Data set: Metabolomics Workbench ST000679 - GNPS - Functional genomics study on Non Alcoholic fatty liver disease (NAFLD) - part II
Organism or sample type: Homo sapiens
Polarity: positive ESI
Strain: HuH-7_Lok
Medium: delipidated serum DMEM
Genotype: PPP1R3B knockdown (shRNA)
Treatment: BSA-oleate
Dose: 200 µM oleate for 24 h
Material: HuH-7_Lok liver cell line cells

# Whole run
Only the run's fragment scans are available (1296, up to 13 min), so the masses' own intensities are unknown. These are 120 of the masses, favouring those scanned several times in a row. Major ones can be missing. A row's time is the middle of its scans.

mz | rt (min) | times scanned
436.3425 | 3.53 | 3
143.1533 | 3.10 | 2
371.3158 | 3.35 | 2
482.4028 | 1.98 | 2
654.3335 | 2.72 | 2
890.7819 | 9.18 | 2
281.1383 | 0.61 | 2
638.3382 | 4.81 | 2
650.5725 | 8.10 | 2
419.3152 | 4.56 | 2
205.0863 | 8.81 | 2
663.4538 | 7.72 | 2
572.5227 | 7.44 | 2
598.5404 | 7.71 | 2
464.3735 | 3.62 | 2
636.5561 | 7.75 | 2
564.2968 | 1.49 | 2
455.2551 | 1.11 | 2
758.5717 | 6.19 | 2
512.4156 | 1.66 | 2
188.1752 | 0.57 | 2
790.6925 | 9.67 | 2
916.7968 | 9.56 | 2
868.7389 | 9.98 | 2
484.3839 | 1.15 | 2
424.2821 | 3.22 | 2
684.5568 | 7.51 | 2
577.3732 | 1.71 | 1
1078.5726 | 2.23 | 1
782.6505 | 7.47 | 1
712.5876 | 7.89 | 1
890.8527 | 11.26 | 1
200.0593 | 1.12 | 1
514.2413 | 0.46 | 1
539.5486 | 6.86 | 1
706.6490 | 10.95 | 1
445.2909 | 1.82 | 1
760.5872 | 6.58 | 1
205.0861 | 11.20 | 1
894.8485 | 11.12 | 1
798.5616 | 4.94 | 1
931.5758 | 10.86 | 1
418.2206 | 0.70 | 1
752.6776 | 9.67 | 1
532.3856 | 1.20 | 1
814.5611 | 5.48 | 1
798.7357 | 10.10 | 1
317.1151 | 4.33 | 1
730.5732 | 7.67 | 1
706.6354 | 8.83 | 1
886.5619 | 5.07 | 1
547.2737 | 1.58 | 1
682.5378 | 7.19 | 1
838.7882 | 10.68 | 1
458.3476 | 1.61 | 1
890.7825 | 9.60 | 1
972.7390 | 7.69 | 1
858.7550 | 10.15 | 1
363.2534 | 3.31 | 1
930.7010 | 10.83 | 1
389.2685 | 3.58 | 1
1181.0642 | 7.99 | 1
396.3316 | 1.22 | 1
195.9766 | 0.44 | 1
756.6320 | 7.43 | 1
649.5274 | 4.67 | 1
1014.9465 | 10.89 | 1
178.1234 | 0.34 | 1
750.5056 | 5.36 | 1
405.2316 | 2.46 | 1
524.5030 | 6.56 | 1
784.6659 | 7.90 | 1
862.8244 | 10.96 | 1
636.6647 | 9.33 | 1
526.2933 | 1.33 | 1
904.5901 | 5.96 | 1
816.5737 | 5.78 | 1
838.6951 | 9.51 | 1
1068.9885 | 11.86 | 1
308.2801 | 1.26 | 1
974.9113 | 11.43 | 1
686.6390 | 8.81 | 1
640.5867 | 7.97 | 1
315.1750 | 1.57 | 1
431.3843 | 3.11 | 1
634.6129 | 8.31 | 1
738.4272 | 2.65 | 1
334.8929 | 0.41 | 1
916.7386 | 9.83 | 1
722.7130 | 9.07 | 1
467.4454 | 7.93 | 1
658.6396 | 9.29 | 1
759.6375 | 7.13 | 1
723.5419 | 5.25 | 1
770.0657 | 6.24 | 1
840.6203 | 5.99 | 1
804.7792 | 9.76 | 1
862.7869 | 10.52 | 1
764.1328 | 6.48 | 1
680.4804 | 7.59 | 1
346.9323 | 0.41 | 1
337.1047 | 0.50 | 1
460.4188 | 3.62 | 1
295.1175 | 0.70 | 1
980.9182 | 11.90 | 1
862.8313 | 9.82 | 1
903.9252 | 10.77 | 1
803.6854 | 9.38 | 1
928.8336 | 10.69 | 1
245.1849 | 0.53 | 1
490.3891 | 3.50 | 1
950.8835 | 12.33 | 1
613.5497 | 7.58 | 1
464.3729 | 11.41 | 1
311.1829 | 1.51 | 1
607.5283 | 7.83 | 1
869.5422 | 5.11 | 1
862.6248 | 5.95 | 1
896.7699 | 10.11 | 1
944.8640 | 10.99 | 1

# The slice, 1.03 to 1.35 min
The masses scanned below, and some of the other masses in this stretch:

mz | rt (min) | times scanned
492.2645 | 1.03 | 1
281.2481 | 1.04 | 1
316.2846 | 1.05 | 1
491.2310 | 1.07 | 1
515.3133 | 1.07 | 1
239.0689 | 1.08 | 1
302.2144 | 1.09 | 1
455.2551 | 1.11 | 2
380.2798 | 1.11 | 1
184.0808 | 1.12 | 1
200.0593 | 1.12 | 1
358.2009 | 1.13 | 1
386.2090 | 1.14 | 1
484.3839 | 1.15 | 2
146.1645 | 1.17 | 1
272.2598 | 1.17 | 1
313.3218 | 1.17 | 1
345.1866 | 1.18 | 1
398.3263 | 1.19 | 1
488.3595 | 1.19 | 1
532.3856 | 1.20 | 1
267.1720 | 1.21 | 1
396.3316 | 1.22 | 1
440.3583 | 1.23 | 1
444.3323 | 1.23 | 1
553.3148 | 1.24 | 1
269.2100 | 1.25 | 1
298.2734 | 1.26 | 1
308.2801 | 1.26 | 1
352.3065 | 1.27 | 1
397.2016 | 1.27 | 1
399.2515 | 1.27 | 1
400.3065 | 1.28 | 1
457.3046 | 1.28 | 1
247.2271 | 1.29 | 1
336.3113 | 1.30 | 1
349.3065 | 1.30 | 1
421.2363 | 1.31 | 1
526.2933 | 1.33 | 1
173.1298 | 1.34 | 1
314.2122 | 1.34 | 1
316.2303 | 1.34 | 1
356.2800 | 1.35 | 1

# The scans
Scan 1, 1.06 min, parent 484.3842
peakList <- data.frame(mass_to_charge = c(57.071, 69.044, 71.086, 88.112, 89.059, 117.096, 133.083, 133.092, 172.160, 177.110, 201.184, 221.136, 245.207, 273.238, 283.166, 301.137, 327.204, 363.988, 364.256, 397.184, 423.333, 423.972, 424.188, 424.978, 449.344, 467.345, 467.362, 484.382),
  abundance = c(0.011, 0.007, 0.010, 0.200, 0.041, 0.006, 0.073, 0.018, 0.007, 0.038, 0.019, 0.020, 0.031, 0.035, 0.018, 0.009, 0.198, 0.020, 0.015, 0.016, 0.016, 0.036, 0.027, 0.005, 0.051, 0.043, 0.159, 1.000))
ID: The ion is C24H54NO8+. This scan alone may not settle the call.

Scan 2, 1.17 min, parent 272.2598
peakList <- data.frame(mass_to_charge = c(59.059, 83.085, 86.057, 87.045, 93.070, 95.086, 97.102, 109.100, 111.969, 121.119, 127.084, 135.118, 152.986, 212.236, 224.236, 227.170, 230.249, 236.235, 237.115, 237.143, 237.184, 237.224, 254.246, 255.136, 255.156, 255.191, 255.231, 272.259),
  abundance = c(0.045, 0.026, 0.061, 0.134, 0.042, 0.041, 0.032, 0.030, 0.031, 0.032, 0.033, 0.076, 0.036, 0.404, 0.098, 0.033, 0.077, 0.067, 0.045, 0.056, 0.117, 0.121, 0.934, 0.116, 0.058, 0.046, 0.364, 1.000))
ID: The ion is C16H34NO2+. This scan alone may not settle the call.

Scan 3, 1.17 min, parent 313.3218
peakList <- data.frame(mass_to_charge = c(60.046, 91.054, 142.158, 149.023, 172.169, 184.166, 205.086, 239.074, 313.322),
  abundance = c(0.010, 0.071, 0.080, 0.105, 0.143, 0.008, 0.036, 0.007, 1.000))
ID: Ion C19H41N2O+, likely [M+H]+ of C19H40N2O; structure open. Estimated probability 0.89. Likely class: Carboxylic acids and derivatives.
Assigned peaks: 91.054 C7H7+; 142.158 C9H20N+; 172.169 C10H22NO+; 313.322 C19H41N2O+ (precursor)

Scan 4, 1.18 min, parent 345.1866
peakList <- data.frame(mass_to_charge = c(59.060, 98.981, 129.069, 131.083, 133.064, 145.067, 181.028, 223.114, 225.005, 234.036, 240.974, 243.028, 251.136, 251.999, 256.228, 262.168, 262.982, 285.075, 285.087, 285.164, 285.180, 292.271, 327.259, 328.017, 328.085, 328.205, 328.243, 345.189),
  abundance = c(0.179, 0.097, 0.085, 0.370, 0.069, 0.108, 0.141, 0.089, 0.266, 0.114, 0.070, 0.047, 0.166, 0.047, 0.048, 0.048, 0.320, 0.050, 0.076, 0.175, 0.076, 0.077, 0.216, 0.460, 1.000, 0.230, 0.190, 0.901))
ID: Fragments with one fitting formula: 129.069 C10H9+, 59.060 C2H7N2+.

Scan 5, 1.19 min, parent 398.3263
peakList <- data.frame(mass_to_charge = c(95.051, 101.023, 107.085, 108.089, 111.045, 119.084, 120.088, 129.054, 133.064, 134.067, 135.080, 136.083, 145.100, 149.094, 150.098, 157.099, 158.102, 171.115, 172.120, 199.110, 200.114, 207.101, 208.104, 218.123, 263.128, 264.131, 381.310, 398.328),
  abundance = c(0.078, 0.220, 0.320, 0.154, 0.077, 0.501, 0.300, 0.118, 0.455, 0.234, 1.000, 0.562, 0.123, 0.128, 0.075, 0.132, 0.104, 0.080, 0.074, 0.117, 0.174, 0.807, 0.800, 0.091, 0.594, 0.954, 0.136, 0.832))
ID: Tentative composition C23H44NO4+.

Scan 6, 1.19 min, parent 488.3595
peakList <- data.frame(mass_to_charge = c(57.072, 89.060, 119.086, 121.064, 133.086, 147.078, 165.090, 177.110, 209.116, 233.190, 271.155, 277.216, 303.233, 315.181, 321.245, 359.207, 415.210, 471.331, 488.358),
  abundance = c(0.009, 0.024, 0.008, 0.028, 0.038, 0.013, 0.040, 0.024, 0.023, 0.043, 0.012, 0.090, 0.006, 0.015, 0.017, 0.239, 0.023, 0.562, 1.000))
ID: [M+NH4]+ of C26H46O7, probably CC(C)(C)CC(C)(C)c1ccc(OCCOCCOCCOCCOCCOCCO)cc1. Estimated probability 0.78. Likely class: Benzene and substituted derivatives.
Candidates for C26H46O7 [M+NH4]+, with the chance of each: CC(C)(C)CC(C)(C)c1ccc(OCCOCCOCCOCCOCCOCCO)cc1: 0.78; other: 0.22
Assigned peaks: 121.064 C8H9O+; 165.090 C10H13O2+; 209.116 C12H17O3+; 233.190 C16H25O+ (*CCOc1ccc(C(C)(C)CC(C)(C)C)cc1); 359.207 C18H31O7+ (*c1ccc(OCCOCCOCCOCCOCCOCCO)cc1); 471.331 C26H47O7+ (loss of NH3); 488.358 C26H50NO7+ (precursor)

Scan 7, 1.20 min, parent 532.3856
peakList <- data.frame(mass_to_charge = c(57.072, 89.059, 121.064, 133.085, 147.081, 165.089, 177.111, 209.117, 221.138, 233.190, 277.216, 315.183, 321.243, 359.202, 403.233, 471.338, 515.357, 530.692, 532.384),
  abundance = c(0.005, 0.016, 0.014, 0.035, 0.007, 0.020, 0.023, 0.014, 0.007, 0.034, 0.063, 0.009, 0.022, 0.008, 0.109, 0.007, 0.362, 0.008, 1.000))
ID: [M+NH4]+ of C28H50O8, probably CC(C)(C)CC(C)(C)c1ccc(OCCOCCOCCOCCOCCOCCOCCO)cc1. Estimated probability 0.73. Likely class: Benzene and substituted derivatives.
Candidates for C28H50O8 [M+NH4]+, with the chance of each: CC(C)(C)CC(C)(C)c1ccc(OCCOCCOCCOCCOCCOCCOCCO)cc1: 0.73; CCCCCC(C)(C)c1ccc(OCCOCCOCCOCCOCCOCCOCCO)cc1: 0.03; other: 0.24
Assigned peaks: 233.190 C16H25O+ (*CCOc1ccc(C(C)(C)CC(C)(C)C)cc1); 277.216 C18H29O2+ (*CCOCCOc1ccc(C(C)(C)CC(C)(C)C)cc1); 403.233 C20H35O8+ (*c1ccc(OCCOCCOCCOCCOCCOCCOCCO)cc1); 515.357 C28H51O8+ (loss of NH3); 532.384 C28H54NO8+ (precursor)

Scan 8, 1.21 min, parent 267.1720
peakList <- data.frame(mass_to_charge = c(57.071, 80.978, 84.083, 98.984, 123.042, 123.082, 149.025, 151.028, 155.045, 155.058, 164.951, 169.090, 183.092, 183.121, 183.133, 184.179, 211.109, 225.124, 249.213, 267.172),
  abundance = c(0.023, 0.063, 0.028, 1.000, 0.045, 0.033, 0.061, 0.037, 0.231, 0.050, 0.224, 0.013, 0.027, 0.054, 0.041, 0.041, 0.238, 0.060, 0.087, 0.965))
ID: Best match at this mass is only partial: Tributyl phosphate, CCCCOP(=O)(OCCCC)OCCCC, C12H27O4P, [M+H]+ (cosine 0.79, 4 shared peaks). Mass differences fit C4H8 to 211.109.

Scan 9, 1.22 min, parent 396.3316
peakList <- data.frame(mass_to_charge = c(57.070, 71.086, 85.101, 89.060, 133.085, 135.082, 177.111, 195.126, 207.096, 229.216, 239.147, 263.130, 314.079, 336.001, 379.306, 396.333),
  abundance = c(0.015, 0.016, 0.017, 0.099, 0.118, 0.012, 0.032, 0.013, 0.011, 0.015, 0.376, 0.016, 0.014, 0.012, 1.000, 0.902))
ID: [M+NH4]+ of C20H42O6; a weak lead is 2-[2-[2-[2-(2-decoxyethoxy)ethoxy]ethoxy]ethoxy]ethanol, CCCCCCCCCCOCCOCCOCCOCCOCCO or something close to it. Estimated probability 0.50. Likely class: Organooxygen compounds.
Candidates for C20H42O6 [M+NH4]+, with the chance of each: 2-[2-[2-[2-(2-decoxyethoxy)ethoxy]ethoxy]ethoxy]ethanol, CCCCCCCCCCOCCOCCOCCOCCOCCO: 0.35; CC(C)CCCCCCCOCCOCCOCCOCCOCCO: 0.11; CCCCCCC(C)CCOCCOCCOCCOCCOCCO: 0.05; CCCCC(C)CCCCOCCOCCOCCOCCOCCO: 0.05; CCCCCCCC(C)COCCOCCOCCOCCOCCO: 0.05; other: 0.39
Assigned peaks: 89.060 C4H9O2+; 133.085 C6H13O3+; 379.306 C20H43O6+ (loss of NH3); 396.333 C20H46NO6+ (precursor)

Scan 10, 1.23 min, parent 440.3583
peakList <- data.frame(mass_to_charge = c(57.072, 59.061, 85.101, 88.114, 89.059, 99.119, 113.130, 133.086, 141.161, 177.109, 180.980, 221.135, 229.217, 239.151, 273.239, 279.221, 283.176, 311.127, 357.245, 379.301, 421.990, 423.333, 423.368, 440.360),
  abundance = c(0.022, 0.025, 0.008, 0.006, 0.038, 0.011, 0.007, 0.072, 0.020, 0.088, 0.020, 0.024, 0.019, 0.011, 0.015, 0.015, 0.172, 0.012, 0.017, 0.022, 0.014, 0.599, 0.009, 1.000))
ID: Ion C22H50NO7+, likely [M+NH4]+ of C22H46O7; structure open. Estimated probability 0.92. Likely class: Organooxygen compounds. This scan alone may not settle the call.
Candidates for C22H46O7 [M+NH4]+, with the chance of each: CCCCCCCCCCOCCOCCOCCOCCOCCOCCO: 0.37; CCCCCCCCC(C)OCCOCCOCCOCCOCCOCCO (in silico): 0.04; CCCCCC(CCC)COCCOCCOCCOCCOCCOCCO: 0.04; other: 0.55
Assigned peaks: 89.059 C4H9O2+; 133.086 C6H13O3+; 283.176 C12H27O7+; 423.333 C22H47O7+ (loss of NH3); 440.360 C22H50NO7+ (precursor)

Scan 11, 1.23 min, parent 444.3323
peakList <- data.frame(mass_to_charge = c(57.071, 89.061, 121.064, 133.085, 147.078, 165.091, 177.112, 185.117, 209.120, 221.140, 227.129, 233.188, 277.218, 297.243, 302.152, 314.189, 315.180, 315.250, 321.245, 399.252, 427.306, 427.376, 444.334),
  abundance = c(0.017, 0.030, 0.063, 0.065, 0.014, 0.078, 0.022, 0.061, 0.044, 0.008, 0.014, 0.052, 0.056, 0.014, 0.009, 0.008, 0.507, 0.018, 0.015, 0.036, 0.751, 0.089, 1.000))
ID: [M+NH4]+ of C24H42O6, probably CC(C)(C)CC(C)(C)c1ccc(OCCOCCOCCOCCOCCO)cc1. Estimated probability 0.77. Likely class: Benzene and substituted derivatives.
Candidates for C24H42O6 [M+NH4]+, with the chance of each: CC(C)(C)CC(C)(C)c1ccc(OCCOCCOCCOCCOCCO)cc1: 0.77; other: 0.23
Assigned peaks: 121.064 C8H9O+; 165.091 C10H13O2+; 185.117 C10H17O3+; 315.180 C16H27O6+ (*c1ccc(OCCOCCOCCOCCOCCO)cc1); 427.306 C24H43O6+ (loss of NH3); 444.334 C24H46NO6+ (precursor)

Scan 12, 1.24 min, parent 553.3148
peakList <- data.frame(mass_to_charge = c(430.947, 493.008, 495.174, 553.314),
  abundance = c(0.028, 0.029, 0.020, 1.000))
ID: Elutes with scan 7, and the two masses fit one molecule, C28H50O8, as [M+NH4]+ there and [M+K]+ here. So this ion is probably C28H50KO8+.

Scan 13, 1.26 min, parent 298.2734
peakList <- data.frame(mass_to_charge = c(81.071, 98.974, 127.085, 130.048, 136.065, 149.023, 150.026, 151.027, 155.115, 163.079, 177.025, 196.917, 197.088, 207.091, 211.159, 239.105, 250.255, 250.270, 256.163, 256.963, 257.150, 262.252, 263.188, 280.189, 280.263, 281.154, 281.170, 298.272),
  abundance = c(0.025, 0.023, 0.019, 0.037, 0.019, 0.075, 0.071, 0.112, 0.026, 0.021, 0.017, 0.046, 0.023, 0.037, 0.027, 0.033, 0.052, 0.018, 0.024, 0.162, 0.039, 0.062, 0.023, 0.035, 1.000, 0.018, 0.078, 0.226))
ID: Ion C18H36NO2+, likely [M+H]+ of C18H35NO2; structure open. Estimated probability 0.93.
Assigned peaks: 262.252 C18H32N+ (loss of 2 H2O); 280.263 C18H34NO+ (loss of H2O); 298.272 C18H36NO2+ (precursor)

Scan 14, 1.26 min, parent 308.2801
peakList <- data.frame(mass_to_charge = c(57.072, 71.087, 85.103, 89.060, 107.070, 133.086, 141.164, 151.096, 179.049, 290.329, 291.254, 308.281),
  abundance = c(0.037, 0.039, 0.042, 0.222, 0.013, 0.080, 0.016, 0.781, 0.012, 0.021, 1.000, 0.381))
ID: Tentative composition C16H38NO4+. Estimated probability 0.69.
Candidates for C16H34O4 [M+NH4]+, with the chance of each: 2-[2-(2-decoxyethoxy)ethoxy]ethanol, CCCCCCCCCCOCCOCCOCCO: 0.20; 2-[2-[2-(3-methylnonoxy)ethoxy]ethoxy]ethanol, CCCCCCC(C)CCOCCOCCOCCO: 0.04; 2-[2-[2-(8-methylnonoxy)ethoxy]ethoxy]ethanol, CC(C)CCCCCCCOCCOCCOCCO: 0.04; 2-[2-[2-(2-methylnonoxy)ethoxy]ethoxy]ethanol, CCCCCCCC(C)COCCOCCOCCO: 0.03; other: 0.69
Assigned peaks: 151.096 C6H15O4+; 291.254 C16H35O4+ (loss of NH3); 308.281 C16H38NO4+ (precursor)

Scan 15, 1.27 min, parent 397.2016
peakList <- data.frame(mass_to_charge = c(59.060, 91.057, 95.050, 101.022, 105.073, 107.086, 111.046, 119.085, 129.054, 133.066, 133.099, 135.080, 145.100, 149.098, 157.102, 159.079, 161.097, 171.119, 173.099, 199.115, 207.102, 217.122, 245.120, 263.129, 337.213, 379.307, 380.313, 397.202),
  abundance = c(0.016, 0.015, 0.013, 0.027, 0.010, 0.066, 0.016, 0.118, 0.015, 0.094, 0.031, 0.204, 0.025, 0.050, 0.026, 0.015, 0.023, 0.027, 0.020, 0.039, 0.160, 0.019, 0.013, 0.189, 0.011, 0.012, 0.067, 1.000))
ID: Tentative composition C24H29O5+. Estimated probability 0.58.
Candidates for C24H30O6 [M+H-H2O]+, with the chance of each: Dimethyldibenzylidene sorbitol, Cc1ccc(C2OC3COC(c4ccc(C)c(C)c4)OC3C(C(O)CO)O2)cc1C: 0.10; Cc1cc(C)cc(C2OC3COC(c4cc(C)cc(C)c4)OC3C(C(O)CO)O2)c1: 0.03; other: 0.87
Assigned peaks: 95.050 C6H7O+; 101.022 C4H5O3+; 107.086 C8H11+; 119.085 C9H11+; 129.054 C6H9O3+; 133.066 C9H9O+; 135.080 C9H11O+; 157.102 C12H13+; 161.097 C11H13O+; 207.102 C12H15O3+; 217.122 C14H17O2+; 263.129 C15H19O4+; 397.202 C24H29O5+ (precursor)

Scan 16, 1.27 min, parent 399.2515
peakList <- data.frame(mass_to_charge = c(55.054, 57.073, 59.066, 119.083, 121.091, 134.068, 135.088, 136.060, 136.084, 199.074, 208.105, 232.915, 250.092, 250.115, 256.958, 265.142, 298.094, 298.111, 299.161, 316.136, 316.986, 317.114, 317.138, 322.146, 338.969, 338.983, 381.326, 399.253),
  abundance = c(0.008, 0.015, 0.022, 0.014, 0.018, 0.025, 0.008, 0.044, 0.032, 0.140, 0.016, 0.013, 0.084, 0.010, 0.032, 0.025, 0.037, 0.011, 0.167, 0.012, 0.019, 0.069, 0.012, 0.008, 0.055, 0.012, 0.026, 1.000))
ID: Tentatively Tri(butoxyethyl)phosphate, CCCCOCCOP(=O)(OCCOCCCC)OCCOCCCC (C18H39O7P, [M+H]+).

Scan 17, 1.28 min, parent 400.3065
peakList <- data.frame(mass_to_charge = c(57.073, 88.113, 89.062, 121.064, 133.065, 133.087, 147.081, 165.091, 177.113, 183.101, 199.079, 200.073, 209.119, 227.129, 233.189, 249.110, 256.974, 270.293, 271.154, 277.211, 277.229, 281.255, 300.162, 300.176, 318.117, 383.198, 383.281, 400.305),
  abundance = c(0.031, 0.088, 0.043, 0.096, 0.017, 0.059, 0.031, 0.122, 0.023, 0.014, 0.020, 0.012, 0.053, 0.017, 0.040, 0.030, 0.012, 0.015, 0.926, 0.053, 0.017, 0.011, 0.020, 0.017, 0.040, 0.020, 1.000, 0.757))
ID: Tentatively Triton X-45(n=4), CC(C)(C)CC(C)(C)c1ccc(OCCOCCOCCOCCO)cc1 (C22H38O5, [M+NH4]+). Estimated probability 0.69. Likely class: Benzene and substituted derivatives.
Candidates for C22H38O5 [M+NH4]+, with the chance of each: Triton X-45(n=4), CC(C)(C)CC(C)(C)c1ccc(OCCOCCOCCOCCO)cc1: 0.69; CCCCCC(C)(C)c1ccc(OCCOCCOCCOCCO)cc1: 0.03; other: 0.28
Assigned peaks: 121.064 C8H9O+; 165.091 C10H13O2+; 271.154 C14H23O5+; 383.281 C22H39O5+ (loss of NH3); 400.305 C22H42NO5+ (precursor)

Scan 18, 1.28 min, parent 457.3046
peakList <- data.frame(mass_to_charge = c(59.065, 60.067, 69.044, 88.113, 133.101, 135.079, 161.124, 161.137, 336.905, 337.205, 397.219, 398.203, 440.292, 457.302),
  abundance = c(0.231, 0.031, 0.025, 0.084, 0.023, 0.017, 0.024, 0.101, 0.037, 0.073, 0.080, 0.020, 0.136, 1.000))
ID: Fragments with one fitting formula: 133.101 C10H13+, 88.113 C5H14N+, 69.044 C3H5N2+.

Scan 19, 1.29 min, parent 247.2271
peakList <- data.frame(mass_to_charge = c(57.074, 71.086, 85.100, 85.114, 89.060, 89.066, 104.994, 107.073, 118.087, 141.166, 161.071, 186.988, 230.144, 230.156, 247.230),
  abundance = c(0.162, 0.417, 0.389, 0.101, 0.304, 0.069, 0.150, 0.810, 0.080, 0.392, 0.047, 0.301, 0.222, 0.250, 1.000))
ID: Fragments with one fitting formula: 89.060 C4H9O2+, 71.086 C5H11+.

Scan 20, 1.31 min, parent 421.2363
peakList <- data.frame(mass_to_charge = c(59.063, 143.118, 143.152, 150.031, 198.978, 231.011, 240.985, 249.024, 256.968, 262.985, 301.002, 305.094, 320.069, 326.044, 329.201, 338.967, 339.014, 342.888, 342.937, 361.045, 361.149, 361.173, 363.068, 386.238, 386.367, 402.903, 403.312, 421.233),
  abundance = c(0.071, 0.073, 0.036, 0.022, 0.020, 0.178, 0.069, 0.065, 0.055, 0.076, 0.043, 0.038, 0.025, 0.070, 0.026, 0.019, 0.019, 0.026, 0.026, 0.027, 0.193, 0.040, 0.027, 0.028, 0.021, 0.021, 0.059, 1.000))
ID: Comes out with scan 16, and the two masses fit one molecule, C18H39O7P, as [M+H]+ there and [M+Na]+ here. From this scan alone: Tentative composition C22H38KO5+. Another ion of the same compound would help confirm this.

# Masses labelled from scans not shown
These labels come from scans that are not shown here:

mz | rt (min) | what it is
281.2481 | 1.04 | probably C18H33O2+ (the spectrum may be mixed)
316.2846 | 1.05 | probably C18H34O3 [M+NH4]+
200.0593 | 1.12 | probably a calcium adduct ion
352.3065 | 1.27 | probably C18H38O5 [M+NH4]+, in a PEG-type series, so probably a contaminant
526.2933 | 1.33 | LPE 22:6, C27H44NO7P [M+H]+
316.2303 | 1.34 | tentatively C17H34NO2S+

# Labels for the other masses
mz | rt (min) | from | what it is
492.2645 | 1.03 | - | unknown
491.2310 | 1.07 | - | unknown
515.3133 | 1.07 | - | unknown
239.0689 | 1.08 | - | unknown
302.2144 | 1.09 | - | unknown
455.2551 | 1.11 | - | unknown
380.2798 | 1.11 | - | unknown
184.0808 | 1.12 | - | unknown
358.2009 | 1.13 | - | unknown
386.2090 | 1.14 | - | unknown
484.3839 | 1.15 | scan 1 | probably C24H54NO8+, in a PEG-type series, so probably a contaminant
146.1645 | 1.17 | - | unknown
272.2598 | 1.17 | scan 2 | probably C16H34NO2+
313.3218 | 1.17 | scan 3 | probably C19H40N2O [M+H]+
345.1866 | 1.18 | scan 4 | unknown
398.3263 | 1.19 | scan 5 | tentatively C23H44NO4+
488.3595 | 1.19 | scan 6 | likely CC(C)(C)CC(C)(C)c1ccc(OCCOCCOCCOCCOCCOCCO)cc1, C26H46O7 [M+NH4]+, usually a lab contaminant
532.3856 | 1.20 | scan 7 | likely CC(C)(C)CC(C)(C)c1ccc(OCCOCCOCCOCCOCCOCCOCCO)cc1, C28H50O8 [M+NH4]+, usually a lab contaminant
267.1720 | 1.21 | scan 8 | unknown
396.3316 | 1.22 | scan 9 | tentatively 2-[2-[2-[2-(2-decoxyethoxy)ethoxy]ethoxy]ethoxy]ethanol or an isomer, C20H42O6 [M+NH4]+, usually a lab contaminant
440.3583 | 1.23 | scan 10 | probably C22H46O7 [M+NH4]+, in a PEG-type series, so probably a contaminant
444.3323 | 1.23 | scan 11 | likely CC(C)(C)CC(C)(C)c1ccc(OCCOCCOCCOCCOCCO)cc1, C24H42O6 [M+NH4]+, usually a lab contaminant
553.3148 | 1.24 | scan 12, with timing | probably [M+K]+ of the molecule that gives 532.3856 (C28H50O8), usually a lab contaminant
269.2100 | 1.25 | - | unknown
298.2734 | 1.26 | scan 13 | probably C18H35NO2 [M+H]+
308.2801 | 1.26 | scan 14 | tentatively C16H38NO4+, in a PEG-type series, so probably a contaminant
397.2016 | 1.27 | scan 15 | tentatively C24H29O5+
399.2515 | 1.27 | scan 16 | tentatively Tri(butoxyethyl)phosphate, C18H39O7P [M+H]+, usually a lab contaminant
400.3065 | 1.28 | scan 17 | tentatively Triton X-45(n=4), C22H38O5 [M+NH4]+, usually a lab contaminant
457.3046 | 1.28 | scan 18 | unknown
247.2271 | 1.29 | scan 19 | unknown
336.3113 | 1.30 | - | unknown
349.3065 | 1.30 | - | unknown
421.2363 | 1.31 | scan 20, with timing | tentatively C22H38KO5+, though it may just be [M+Na]+ of the molecule that gives 399.2515 (tentatively Tri(butoxyethyl)phosphate), usually a lab contaminant
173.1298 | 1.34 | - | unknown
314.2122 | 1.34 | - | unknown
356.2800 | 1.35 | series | probably a PEG-type polymer or detergent, in a series with steps of C2H4O

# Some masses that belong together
- At 1.20 min, 2 masses probably come from one molecule, likely CC(C)(C)CC(C)(C)c1ccc(OCCOCCOCCOCCOCCOCCOCCO)cc1 (C28H50O8), usually a lab contaminant: 532.3856 [M+NH4]+ and 553.3148 [M+K]+.